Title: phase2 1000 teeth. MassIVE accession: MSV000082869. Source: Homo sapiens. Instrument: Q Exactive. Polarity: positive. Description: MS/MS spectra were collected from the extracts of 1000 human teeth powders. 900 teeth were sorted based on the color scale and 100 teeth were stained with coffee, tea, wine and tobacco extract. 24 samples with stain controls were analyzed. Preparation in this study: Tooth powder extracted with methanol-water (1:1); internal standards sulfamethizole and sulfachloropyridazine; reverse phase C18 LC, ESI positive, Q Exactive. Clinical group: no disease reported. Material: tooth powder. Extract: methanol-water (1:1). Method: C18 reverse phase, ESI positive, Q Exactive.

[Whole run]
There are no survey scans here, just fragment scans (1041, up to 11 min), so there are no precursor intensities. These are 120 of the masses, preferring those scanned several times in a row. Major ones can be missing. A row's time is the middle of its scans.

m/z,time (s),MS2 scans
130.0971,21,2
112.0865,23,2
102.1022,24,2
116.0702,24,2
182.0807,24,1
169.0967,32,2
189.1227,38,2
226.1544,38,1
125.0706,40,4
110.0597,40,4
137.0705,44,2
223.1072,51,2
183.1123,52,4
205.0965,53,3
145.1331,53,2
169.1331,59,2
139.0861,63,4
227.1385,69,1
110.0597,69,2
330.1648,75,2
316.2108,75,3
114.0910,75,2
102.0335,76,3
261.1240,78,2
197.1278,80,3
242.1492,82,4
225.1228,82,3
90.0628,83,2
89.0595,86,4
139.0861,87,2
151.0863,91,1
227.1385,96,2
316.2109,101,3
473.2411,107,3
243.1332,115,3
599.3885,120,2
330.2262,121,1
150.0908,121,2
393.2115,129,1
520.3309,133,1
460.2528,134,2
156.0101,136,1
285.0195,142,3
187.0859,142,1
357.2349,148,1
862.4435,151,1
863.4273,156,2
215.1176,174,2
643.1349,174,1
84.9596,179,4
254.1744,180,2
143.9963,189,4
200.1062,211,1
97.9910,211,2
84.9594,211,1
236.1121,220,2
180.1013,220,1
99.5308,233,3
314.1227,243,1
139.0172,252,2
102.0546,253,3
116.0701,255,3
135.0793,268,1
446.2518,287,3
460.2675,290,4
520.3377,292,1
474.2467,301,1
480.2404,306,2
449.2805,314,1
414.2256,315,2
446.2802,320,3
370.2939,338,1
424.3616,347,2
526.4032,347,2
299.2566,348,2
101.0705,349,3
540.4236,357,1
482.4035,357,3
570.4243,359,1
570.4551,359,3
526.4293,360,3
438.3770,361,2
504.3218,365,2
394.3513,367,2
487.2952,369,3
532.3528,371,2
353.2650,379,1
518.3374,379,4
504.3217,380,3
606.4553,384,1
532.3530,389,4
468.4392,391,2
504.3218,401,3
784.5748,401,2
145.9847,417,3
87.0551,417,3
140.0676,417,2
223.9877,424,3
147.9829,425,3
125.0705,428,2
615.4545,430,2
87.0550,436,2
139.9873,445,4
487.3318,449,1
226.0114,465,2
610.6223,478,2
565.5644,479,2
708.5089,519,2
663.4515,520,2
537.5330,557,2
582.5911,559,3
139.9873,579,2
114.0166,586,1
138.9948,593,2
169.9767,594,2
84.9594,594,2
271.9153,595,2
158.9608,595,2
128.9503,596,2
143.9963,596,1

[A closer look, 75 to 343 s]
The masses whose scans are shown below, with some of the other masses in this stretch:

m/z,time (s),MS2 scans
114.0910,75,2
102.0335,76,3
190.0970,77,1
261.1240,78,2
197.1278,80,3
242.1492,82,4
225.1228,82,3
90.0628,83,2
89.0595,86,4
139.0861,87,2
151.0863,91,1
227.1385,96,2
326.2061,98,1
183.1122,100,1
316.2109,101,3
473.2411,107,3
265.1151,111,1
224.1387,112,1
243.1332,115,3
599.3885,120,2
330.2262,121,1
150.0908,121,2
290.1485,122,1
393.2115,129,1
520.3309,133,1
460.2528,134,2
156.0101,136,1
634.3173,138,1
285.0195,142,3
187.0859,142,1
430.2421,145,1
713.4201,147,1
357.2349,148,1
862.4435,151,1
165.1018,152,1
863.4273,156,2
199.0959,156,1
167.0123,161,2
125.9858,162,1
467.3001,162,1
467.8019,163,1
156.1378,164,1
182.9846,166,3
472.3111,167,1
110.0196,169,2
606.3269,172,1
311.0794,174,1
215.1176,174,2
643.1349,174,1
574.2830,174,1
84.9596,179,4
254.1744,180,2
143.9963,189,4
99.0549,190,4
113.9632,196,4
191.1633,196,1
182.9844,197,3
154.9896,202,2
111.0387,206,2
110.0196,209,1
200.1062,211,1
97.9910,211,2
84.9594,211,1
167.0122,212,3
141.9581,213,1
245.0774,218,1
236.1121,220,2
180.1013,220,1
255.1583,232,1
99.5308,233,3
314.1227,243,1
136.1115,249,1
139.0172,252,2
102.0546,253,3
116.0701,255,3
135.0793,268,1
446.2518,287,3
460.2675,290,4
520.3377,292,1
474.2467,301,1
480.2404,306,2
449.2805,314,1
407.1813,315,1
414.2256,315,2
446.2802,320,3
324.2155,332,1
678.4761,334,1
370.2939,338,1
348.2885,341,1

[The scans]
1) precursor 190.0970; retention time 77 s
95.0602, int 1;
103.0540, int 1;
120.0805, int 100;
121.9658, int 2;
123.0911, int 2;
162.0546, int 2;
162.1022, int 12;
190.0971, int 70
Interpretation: Ion C10H12N3O+, likely [M+H]+ of C10H11N3O; structure open.
Structure candidates for C10H11N3O [M+H]+, most likely first:
  13% 2-amino-4-benzyl-1,4-dihydroimidazol-5-one, NC1=NC(Cc2ccccc2)C(=O)N1
  87% something else
Annotated peaks:
  190.0971 precursor
  162.1022 C9H12N3+ loss of CO
  120.0805 C8H10N+ loss of C2H2N2O

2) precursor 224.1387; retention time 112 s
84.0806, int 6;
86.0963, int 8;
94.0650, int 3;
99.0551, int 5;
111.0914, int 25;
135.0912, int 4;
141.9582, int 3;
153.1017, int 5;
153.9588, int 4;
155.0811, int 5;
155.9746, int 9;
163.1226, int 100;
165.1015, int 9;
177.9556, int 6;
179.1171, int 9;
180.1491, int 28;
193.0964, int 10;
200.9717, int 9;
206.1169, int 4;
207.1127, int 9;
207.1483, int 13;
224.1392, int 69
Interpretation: Ion C11H18N3O2+, likely [M+H]+ of C11H17N3O2; structure open.
Annotated peaks:
  224.1392 precursor
  207.1127 C11H15N2O2+ loss of NH3
  193.0964 C10H13N2O2+ loss of CH5N
  180.1491 C10H18N3+ loss of CO2
  179.1171 C10H15N2O+ loss of CH3NO
  165.1015 C9H13N2O+ loss of C2H5NO
  163.1226 C10H15N2+ loss of CH3NO2
  155.0811 C7H11N2O2+ loss of C4H7N
  153.1017 C8H13N2O+ loss of C3H5NO
  111.0914 C6H11N2+ loss of C5H7NO2
  99.0551 C4H7N2O+ loss of C7H11NO
  86.0963 C5H12N+ loss of C6H6N2O2
  84.0806 C5H10N+ loss of C6H8N2O2

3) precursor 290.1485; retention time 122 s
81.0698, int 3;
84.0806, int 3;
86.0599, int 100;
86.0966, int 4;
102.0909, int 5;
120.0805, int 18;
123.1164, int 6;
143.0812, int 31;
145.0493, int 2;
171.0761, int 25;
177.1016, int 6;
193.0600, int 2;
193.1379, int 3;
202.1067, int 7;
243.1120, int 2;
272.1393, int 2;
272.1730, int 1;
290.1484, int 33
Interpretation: Ion C15H20N3O3+, likely [M+H]+ of C15H19N3O3; structure open. Likely class: Carboxylic acids and derivatives.
Structure candidates for C15H19N3O3 [M+H]+, most likely first:
  44% O=C(NCC(=O)N1CCc2ccccc21)C1CC(O)CN1
  56% something else
Annotated peaks:
  290.1484 precursor
  177.1016 C10H13N2O+ loss of C5H7NO2
  171.0761 C7H11N2O3+ loss of C8H9N
  143.0812 C6H11N2O2+ loss of C9H9NO
  123.1164 C9H15+ loss of C6H5N3O3
  120.0805 C8H10N+ loss of C7H10N2O3
  102.0909 C5H12NO+ loss of C10H8N2O2
  86.0599 C4H8NO+

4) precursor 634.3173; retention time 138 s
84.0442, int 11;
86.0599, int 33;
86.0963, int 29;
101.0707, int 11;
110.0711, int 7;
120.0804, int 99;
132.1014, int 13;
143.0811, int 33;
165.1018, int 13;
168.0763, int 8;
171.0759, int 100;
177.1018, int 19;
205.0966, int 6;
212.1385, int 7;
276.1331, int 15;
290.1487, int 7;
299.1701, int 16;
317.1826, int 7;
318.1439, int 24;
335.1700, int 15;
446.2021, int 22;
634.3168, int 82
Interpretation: Ion C29H44N7O9+, likely [M+H]+ of C29H43N7O9; structure open. Likely class: Polypeptides.
Annotated peaks:
  634.3168 precursor
  446.2021 C21H28N5O6+ loss of C8H16N2O3
  290.1487 C15H20N3O3+
  276.1331 C14H18N3O3+
  212.1385 C10H18N3O2+
  205.0966 C11H13N2O2+
  177.1018 C10H13N2O+
  171.0759 C7H11N2O3+
  168.0763 C7H10N3O2+
  165.1018 C9H13N2O+
  143.0811 C6H11N2O2+
  132.1014 C6H14NO2+
  120.0804 C8H10N+
  110.0711 C5H8N3+
  101.0707 C4H9N2O+
  86.0963 C5H12N+
  86.0599 C4H8NO+
  84.0442 C4H6NO+

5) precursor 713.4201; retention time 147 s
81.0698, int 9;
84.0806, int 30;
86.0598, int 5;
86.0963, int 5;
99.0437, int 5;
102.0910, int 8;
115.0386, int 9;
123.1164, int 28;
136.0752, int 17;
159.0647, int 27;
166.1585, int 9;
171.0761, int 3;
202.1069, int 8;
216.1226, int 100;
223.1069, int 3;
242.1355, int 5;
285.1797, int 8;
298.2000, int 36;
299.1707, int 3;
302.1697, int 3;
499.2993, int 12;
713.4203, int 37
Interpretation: Tentative composition C36H61N2O12+.
Annotated peaks:
  713.4203 precursor
  499.2993 C25H43N2O8+
  298.2000 C16H28NO4+
  285.1797 C14H25N2O4+
  216.1226 C10H18NO4+
  202.1069 C9H16NO4+
  166.1585 C11H20N+
  159.0647 C7H11O4+
  136.0752 C8H10NO+
  123.1164 C9H15+
  115.0386 C5H7O3+
  102.0910 C5H12NO+
  99.0437 C5H7O2+
  86.0963 C5H12N+
  86.0598 C4H8NO+
  84.0806 C5H10N+
  81.0698 C6H9+

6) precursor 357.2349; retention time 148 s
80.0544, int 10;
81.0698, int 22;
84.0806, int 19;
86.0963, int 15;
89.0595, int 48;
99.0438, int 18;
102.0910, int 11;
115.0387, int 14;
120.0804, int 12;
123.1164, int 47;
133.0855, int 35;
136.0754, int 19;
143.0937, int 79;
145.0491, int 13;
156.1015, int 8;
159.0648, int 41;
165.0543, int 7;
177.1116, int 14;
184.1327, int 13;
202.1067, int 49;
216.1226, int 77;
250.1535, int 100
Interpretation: Small ions: 156.1015 C8H14NO2+, 136.0754 C8H10NO+, 133.0855 C6H13O3+, 123.1164 C9H15+, 120.0804 C8H10N+, 115.0387 C5H7O3+, 102.0910 C5H12NO+, 99.0438 C5H7O2+, 89.0595 C4H9O2+, 86.0963 C5H12N+, 84.0806 C5H10N+, 81.0698 C6H9+. Possible markers: 136.0754 (tyrosine immonium), 133.0855 (polyethylene glycol unit), 89.0595 (polyethylene glycol unit). No formula scored well. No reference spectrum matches.

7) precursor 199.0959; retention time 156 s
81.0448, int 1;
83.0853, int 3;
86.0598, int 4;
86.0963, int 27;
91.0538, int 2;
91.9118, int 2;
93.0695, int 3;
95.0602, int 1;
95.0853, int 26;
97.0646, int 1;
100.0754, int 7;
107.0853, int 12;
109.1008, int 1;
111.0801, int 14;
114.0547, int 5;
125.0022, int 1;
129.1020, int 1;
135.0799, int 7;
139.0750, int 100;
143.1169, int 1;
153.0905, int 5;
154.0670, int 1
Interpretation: Losses from the precursor: C2H4O2 to 139.0750. Small ions: 135.0799 C9H11O+, 111.0801 C7H11O+, 107.0853 C8H11+, 95.0853 C7H11+. No formula scored well. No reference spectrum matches.

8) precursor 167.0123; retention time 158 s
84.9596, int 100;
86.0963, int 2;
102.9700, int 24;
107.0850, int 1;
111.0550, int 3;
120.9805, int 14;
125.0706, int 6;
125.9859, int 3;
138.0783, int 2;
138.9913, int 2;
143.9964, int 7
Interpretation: Likely inorganic or metal-containing ion.

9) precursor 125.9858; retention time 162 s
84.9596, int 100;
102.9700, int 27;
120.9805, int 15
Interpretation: Probably not a sample metabolite as such: calcium adduct ion, CaC3H4NO2+.

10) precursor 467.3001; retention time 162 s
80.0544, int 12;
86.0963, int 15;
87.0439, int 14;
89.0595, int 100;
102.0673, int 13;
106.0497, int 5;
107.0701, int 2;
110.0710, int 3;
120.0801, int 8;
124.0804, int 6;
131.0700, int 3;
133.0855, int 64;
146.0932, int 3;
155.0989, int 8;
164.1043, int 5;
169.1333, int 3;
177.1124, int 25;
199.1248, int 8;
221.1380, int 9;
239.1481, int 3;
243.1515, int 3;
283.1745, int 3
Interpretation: Small ions: 133.0855 C6H13O3+, 120.0801 C8H10N+, 89.0595 C4H9O2+, 87.0439 C4H7O2+, 86.0963 C5H12N+. Possible markers: 133.0855 (polyethylene glycol unit), 89.0595 (polyethylene glycol unit). No formula scored well. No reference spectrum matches.

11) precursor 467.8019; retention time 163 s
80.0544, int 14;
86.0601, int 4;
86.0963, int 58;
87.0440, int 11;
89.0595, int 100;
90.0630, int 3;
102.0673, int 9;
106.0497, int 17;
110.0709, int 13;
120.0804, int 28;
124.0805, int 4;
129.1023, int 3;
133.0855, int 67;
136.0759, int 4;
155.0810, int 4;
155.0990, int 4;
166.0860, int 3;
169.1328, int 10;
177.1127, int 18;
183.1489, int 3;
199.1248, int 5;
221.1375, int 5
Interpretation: Small ions: 133.0855 C6H13O3+, 120.0804 C8H10N+, 110.0709 C5H8N3+, 106.0497 C3H8NO3+, 89.0595 C4H9O2+, 87.0440 C4H7O2+, 86.0963 C5H12N+. Possible markers: 133.0855 (polyethylene glycol unit), 120.0804 (phenylalanine immonium), 89.0595 (polyethylene glycol unit). No formula scored well. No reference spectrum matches.

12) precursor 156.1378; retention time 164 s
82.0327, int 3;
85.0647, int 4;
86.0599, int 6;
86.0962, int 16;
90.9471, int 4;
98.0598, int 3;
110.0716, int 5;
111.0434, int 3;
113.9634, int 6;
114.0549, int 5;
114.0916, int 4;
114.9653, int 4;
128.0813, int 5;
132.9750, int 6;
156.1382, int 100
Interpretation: Tentative composition C9H18NO+.
Annotated peaks:
  156.1382 precursor
  114.0916 C6H12NO+ loss of C3H6
  98.0598 C5H8NO+ loss of C4H10
  86.0962 C5H12N+ loss of C4H6O
  86.0599 C4H8NO+ loss of C5H10
  85.0647 C5H9O+ loss of C4H9N

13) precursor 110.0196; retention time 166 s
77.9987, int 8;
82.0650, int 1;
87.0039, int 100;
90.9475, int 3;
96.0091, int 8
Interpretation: Likely inorganic or metal-containing ion. This scan alone may not settle the call.

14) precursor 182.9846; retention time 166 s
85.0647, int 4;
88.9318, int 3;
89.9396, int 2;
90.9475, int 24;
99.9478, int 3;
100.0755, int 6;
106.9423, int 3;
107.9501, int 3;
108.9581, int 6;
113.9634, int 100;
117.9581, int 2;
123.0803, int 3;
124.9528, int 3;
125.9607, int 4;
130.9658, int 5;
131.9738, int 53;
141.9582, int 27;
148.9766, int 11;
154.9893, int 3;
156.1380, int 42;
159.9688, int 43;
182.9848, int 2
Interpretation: Likely inorganic or metal-containing ion.

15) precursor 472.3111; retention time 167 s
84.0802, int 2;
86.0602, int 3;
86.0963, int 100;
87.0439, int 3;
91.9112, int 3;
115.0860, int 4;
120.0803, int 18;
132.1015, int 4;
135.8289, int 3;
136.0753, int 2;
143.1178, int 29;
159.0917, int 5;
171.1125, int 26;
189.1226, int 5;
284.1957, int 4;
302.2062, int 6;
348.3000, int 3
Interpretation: Ion C22H42N5O6+, likely [M+H]+ of C22H41N5O6; structure open.
Structure candidates for C22H41N5O6 [M+H]+, most likely first:
  11% CC(C)CC(NC(=O)CNC(=O)C(CC(C)C)NC(=O)C(CC(C)C)NC(=O)CN)C(=O)O (in silico)
  89% something else
Annotated peaks:
  302.2062 C14H28N3O4+ loss of C8H14N2O2
  284.1957 C14H26N3O3+ loss of C8H16N2O3
  189.1226 C8H17N2O3+
  171.1125 C8H15N2O2+
  159.0917 C10H11N2+
  143.1178 C7H15N2O+
  132.1015 C6H14NO2+
  120.0803 C8H10N+
  86.0963 C5H12N+

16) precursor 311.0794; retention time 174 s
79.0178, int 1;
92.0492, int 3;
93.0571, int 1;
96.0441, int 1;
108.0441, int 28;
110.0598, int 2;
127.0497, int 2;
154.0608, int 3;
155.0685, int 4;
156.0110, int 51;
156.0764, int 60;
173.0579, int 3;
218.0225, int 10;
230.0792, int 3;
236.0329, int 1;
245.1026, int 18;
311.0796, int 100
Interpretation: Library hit: Sulfadimethoxine; C12H14N4O4S; [M+H]+; COc1cc(NS(=O)(=O)c2ccc(N)cc2)nc(OC)n1.
Annotated peaks:
  311.0796 precursor
  245.1026 C12H13N4O2+ loss of H2O2S
  218.0225 C6H8N3O4S+ (piece *S(=O)(=O)Nc1cc(OC)nc(OC)n1)
  156.0764 C6H10N3O2+ (piece *Nc1cc(OC)nc(OC)n1)
  156.0110 C6H6NO2S+ (piece *S(=O)(=O)c1ccc(N)cc1)
  154.0608 C6H8N3O2+ (piece *Nc1cc(OC)nc(OC)n1)
  127.0497 C5H7N2O2+ loss of C7H8N2O2S
  110.0598 C6H8NO+
  108.0441 C6H6NO+
  92.0492 C6H6N+ (piece *c1ccc(N)cc1)

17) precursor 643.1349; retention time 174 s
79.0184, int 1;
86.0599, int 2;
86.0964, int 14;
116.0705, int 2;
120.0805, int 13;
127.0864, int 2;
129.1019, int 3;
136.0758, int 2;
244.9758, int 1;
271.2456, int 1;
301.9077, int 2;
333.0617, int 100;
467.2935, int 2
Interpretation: Appears at about the same time as scan 16, and together they fit one molecule, C12H14N4O4S, as [M+H]+ there and [2M+Na]+ here. From this scan alone: Small ions: 120.0805 C8H10N+, 86.0964 C5H12N+. No formula scored well. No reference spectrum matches.

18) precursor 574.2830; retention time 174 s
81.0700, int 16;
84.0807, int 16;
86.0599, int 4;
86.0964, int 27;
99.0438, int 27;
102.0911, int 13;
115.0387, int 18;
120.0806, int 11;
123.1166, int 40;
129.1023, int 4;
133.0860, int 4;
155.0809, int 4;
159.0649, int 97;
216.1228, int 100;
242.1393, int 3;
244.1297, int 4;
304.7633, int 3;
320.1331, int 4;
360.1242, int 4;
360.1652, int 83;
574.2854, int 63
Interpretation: Tentative composition C27H44NO12+.
Annotated peaks:
  574.2854 precursor
  360.1652 C16H26NO8+
  320.1331 C13H22NO8+
  216.1228 C10H18NO4+
  159.0649 C7H11O4+
  123.1166 C9H15+
  120.0806 C8H10N+
  115.0387 C5H7O3+
  102.0911 C5H12NO+
  99.0438 C5H7O2+
  86.0964 C5H12N+
  86.0599 C4H8NO+
  84.0807 C5H10N+
  81.0700 C6H9+

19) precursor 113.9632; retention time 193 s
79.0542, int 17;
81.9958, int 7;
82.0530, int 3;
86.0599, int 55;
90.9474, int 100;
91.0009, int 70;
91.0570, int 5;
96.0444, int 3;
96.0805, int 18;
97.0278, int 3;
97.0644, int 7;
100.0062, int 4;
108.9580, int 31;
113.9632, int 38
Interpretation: No formula scored well. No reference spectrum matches.

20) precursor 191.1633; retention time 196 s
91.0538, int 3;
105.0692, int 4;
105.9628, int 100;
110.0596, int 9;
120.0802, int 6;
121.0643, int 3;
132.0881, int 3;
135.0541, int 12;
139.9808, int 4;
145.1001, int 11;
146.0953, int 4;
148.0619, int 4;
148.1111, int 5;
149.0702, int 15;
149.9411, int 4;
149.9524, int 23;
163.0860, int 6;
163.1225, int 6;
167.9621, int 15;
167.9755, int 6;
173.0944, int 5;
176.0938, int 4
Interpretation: No formula scored well. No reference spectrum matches.

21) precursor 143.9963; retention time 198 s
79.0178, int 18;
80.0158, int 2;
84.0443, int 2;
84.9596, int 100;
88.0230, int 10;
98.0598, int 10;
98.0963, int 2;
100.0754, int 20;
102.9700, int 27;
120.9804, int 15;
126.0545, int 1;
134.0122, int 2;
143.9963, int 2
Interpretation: Probably not a sample metabolite as such: calcium adduct ion, CaC3H6NO3+.

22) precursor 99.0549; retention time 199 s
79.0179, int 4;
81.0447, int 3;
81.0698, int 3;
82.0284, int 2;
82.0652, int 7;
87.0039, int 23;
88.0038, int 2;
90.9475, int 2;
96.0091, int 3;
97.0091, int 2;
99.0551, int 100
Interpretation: Ion C4H7N2O+, likely [M+H]+ of C4H6N2O; structure open.

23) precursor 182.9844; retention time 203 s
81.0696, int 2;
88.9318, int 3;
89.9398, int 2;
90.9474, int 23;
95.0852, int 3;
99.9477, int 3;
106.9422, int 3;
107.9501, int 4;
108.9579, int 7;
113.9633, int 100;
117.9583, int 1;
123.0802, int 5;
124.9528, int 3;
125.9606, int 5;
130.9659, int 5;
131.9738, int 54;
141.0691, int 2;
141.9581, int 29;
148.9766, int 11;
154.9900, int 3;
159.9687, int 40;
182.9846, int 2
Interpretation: Likely inorganic or metal-containing ion.

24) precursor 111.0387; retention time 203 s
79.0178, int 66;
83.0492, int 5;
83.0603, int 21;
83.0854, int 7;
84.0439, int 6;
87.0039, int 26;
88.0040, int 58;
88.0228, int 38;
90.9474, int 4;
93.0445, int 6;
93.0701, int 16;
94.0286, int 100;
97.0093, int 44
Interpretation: No formula scored well. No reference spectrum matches.

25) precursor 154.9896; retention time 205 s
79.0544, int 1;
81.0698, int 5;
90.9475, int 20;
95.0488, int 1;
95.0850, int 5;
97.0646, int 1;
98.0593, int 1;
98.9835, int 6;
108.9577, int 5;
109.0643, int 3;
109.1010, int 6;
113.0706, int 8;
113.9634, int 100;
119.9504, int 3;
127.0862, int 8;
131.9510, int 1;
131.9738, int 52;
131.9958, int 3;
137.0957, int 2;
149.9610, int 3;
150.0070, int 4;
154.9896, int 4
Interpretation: Likely inorganic or metal-containing ion.

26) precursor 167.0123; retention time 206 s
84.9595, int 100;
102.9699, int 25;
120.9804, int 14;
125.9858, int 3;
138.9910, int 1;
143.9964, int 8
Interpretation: Likely inorganic or metal-containing ion.

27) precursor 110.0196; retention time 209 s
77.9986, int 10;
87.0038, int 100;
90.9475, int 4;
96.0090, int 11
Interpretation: Likely inorganic or metal-containing ion.

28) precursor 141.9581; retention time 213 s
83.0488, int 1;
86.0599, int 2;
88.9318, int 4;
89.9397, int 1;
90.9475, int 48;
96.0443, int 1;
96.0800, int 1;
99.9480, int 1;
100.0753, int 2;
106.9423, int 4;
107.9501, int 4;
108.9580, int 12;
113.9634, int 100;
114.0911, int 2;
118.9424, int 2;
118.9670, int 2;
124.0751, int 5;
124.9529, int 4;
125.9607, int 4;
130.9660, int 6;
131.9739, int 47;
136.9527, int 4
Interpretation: Probably not a sample metabolite as such: iron adduct ion, FeC3H4NO2+.

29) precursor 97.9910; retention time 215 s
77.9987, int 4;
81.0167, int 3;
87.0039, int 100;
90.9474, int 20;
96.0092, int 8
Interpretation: Probably not a sample metabolite as such: magnesium adduct ion, MgC2H4NS+. This scan alone may not settle the call.

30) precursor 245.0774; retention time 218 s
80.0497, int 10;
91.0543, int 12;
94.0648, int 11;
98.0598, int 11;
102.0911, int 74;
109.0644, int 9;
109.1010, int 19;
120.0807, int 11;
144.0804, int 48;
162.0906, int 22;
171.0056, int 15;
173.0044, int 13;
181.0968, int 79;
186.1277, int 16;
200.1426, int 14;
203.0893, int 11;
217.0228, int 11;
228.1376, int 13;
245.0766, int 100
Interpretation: Small ions: 109.1010 C8H13+, 109.0644 C7H9O+, 102.0911 C5H12NO+, 98.0598 C5H8NO+, 91.0543 C7H7+, 80.0497 C5H6N+. No formula scored well. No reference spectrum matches.

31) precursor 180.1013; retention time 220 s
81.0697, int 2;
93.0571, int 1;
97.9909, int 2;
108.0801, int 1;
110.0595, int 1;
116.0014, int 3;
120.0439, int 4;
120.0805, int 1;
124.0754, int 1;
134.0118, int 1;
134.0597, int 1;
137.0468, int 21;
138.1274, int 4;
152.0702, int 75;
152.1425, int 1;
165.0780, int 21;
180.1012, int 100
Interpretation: [M+H]+ of C10H13NO2; best candidate, uncertain: ethyl 4-(methylamino)benzoate, CCOC(=O)c1ccc(NC)cc1. Likely class: Benzene and substituted derivatives.
Structure candidates for C10H13NO2 [M+H]+, most likely first:
  54% ethyl 4-(methylamino)benzoate, CCOC(=O)c1ccc(NC)cc1
  46% something else
Annotated peaks:
  180.1012 precursor
  165.0780 C9H11NO2+•
  152.0702 C8H10NO2+ loss of C2H4
  137.0468 C7H7NO2+•
  120.0439 C7H6NO+ loss of C3H8O

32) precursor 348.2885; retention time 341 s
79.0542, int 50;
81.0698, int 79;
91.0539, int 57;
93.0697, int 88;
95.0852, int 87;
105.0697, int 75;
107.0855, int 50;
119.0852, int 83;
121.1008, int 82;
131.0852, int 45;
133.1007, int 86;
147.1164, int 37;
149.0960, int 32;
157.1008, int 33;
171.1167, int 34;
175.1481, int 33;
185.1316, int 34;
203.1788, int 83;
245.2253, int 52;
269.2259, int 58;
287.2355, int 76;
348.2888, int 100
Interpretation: [M+H]+ of NAE 20:4, C22H37NO2; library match, given at the level the spectrum supports.
Annotated peaks:
  348.2888 precursor
  287.2355 C20H31O+ loss of C2H7NO
  269.2259 C20H29+
  245.2253 C18H29+ loss of C4H9NO2
  203.1788 C15H23+ loss of C7H15NO2
  185.1316 C14H17+
  175.1481 C13H19+ loss of C9H19NO2
  171.1167 C13H15+
  157.1008 C12H13+
  147.1164 C11H15+
  133.1007 C10H13+
  131.0852 C10H11+
  121.1008 C9H13+
  119.0852 C9H11+
  107.0855 C8H11+
  105.0697 C8H9+
  95.0852 C7H11+
  93.0697 C7H9+
  91.0539 C7H7+
  81.0698 C6H9+
  79.0542 C6H7+

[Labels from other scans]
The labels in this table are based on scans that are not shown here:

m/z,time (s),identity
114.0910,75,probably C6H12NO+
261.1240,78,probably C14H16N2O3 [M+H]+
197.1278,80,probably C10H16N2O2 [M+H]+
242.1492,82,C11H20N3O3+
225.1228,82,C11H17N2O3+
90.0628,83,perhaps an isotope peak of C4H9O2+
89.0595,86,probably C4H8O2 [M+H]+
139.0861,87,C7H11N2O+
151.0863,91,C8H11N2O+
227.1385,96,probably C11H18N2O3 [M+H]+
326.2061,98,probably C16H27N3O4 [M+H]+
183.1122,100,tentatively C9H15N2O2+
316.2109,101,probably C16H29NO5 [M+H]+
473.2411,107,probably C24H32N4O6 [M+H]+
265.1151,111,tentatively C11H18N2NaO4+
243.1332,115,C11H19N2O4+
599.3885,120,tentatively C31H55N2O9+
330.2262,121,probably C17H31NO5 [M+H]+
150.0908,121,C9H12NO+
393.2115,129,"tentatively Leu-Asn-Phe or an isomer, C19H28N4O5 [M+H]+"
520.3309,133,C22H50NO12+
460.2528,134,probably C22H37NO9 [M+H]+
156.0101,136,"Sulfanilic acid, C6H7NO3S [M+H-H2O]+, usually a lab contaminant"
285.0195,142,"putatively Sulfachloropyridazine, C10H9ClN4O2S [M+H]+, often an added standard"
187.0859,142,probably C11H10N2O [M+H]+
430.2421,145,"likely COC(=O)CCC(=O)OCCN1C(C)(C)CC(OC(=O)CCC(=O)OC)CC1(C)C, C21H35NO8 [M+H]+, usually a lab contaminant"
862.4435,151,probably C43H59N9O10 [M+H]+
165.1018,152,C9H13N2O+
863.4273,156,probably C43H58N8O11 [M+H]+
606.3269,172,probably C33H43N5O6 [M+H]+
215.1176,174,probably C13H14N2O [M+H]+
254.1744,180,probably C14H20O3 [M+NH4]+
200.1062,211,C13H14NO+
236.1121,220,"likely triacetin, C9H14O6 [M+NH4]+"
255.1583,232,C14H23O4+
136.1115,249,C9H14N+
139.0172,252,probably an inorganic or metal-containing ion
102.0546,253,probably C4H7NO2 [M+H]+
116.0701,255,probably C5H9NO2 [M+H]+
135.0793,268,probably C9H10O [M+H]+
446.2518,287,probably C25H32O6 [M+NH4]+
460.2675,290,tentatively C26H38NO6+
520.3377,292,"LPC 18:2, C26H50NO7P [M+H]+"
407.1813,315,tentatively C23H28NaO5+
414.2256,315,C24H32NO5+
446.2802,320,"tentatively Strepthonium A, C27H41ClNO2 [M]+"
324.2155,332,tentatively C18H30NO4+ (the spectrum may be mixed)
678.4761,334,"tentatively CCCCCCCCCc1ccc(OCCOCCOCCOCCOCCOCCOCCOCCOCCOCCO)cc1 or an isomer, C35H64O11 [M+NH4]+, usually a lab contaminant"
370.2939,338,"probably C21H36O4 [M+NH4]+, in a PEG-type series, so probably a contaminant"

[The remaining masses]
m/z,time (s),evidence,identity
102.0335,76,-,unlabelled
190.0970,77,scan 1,probably C10H11N3O [M+H]+
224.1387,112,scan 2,probably C11H17N3O2 [M+H]+
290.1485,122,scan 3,probably C15H19N3O3 [M+H]+
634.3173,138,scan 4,probably C29H43N7O9 [M+H]+
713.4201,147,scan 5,tentatively C36H61N2O12+
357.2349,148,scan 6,unlabelled
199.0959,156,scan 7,unlabelled
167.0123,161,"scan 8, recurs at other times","probably an inorganic or metal-containing ion (perhaps background, or a peak's tail)"
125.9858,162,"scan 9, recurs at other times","probably a calcium adduct ion (perhaps background, or a peak's tail)"
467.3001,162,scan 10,unlabelled
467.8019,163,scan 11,unlabelled
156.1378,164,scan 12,tentatively C9H18NO+
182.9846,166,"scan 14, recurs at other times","probably an inorganic or metal-containing ion (perhaps background, or a peak's tail)"
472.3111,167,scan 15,probably C22H41N5O6 [M+H]+
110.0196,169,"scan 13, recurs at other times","probably an inorganic or metal-containing ion (perhaps background, or a peak's tail)"
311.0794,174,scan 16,"putatively Sulfadimethoxine, C12H14N4O4S [M+H]+, often an added standard"
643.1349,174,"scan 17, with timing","probably [2M+Na]+ of the molecule that gives 311.0794 (putatively Sulfadimethoxine), often an added standard"
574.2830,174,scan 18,tentatively C27H44NO12+
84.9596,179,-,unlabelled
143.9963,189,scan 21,probably a calcium adduct ion
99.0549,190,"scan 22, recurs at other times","probably C4H6N2O [M+H]+ (perhaps background, or a peak's tail)"
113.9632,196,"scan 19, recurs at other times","unlabelled (perhaps background, or a peak's tail)"
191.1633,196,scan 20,unlabelled
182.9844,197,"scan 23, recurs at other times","probably an inorganic or metal-containing ion (perhaps background, or a peak's tail)"
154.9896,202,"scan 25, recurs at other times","probably an inorganic or metal-containing ion (perhaps background, or a peak's tail)"
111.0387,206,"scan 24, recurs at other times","unlabelled (perhaps background, or a peak's tail)"
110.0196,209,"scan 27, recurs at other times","probably an inorganic or metal-containing ion (perhaps background, or a peak's tail)"
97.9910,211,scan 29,probably a magnesium adduct ion
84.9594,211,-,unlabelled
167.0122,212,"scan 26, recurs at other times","probably an inorganic or metal-containing ion (perhaps background, or a peak's tail)"
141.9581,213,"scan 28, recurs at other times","probably an iron adduct ion (perhaps background, or a peak's tail)"
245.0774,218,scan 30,unlabelled
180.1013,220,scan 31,"tentatively ethyl 4-(methylamino)benzoate, C10H13NO2 [M+H]+"
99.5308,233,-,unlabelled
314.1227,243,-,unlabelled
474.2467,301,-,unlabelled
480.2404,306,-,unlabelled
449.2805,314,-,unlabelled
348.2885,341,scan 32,"putatively NAE 20:4, C22H37NO2 [M+H]+"

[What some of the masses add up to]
- At 174 s, 2 masses probably come from one molecule, putatively Sulfadimethoxine (C12H14N4O4S), often an added standard: 311.0794 [M+H]+ and 643.1349 [2M+Na]+.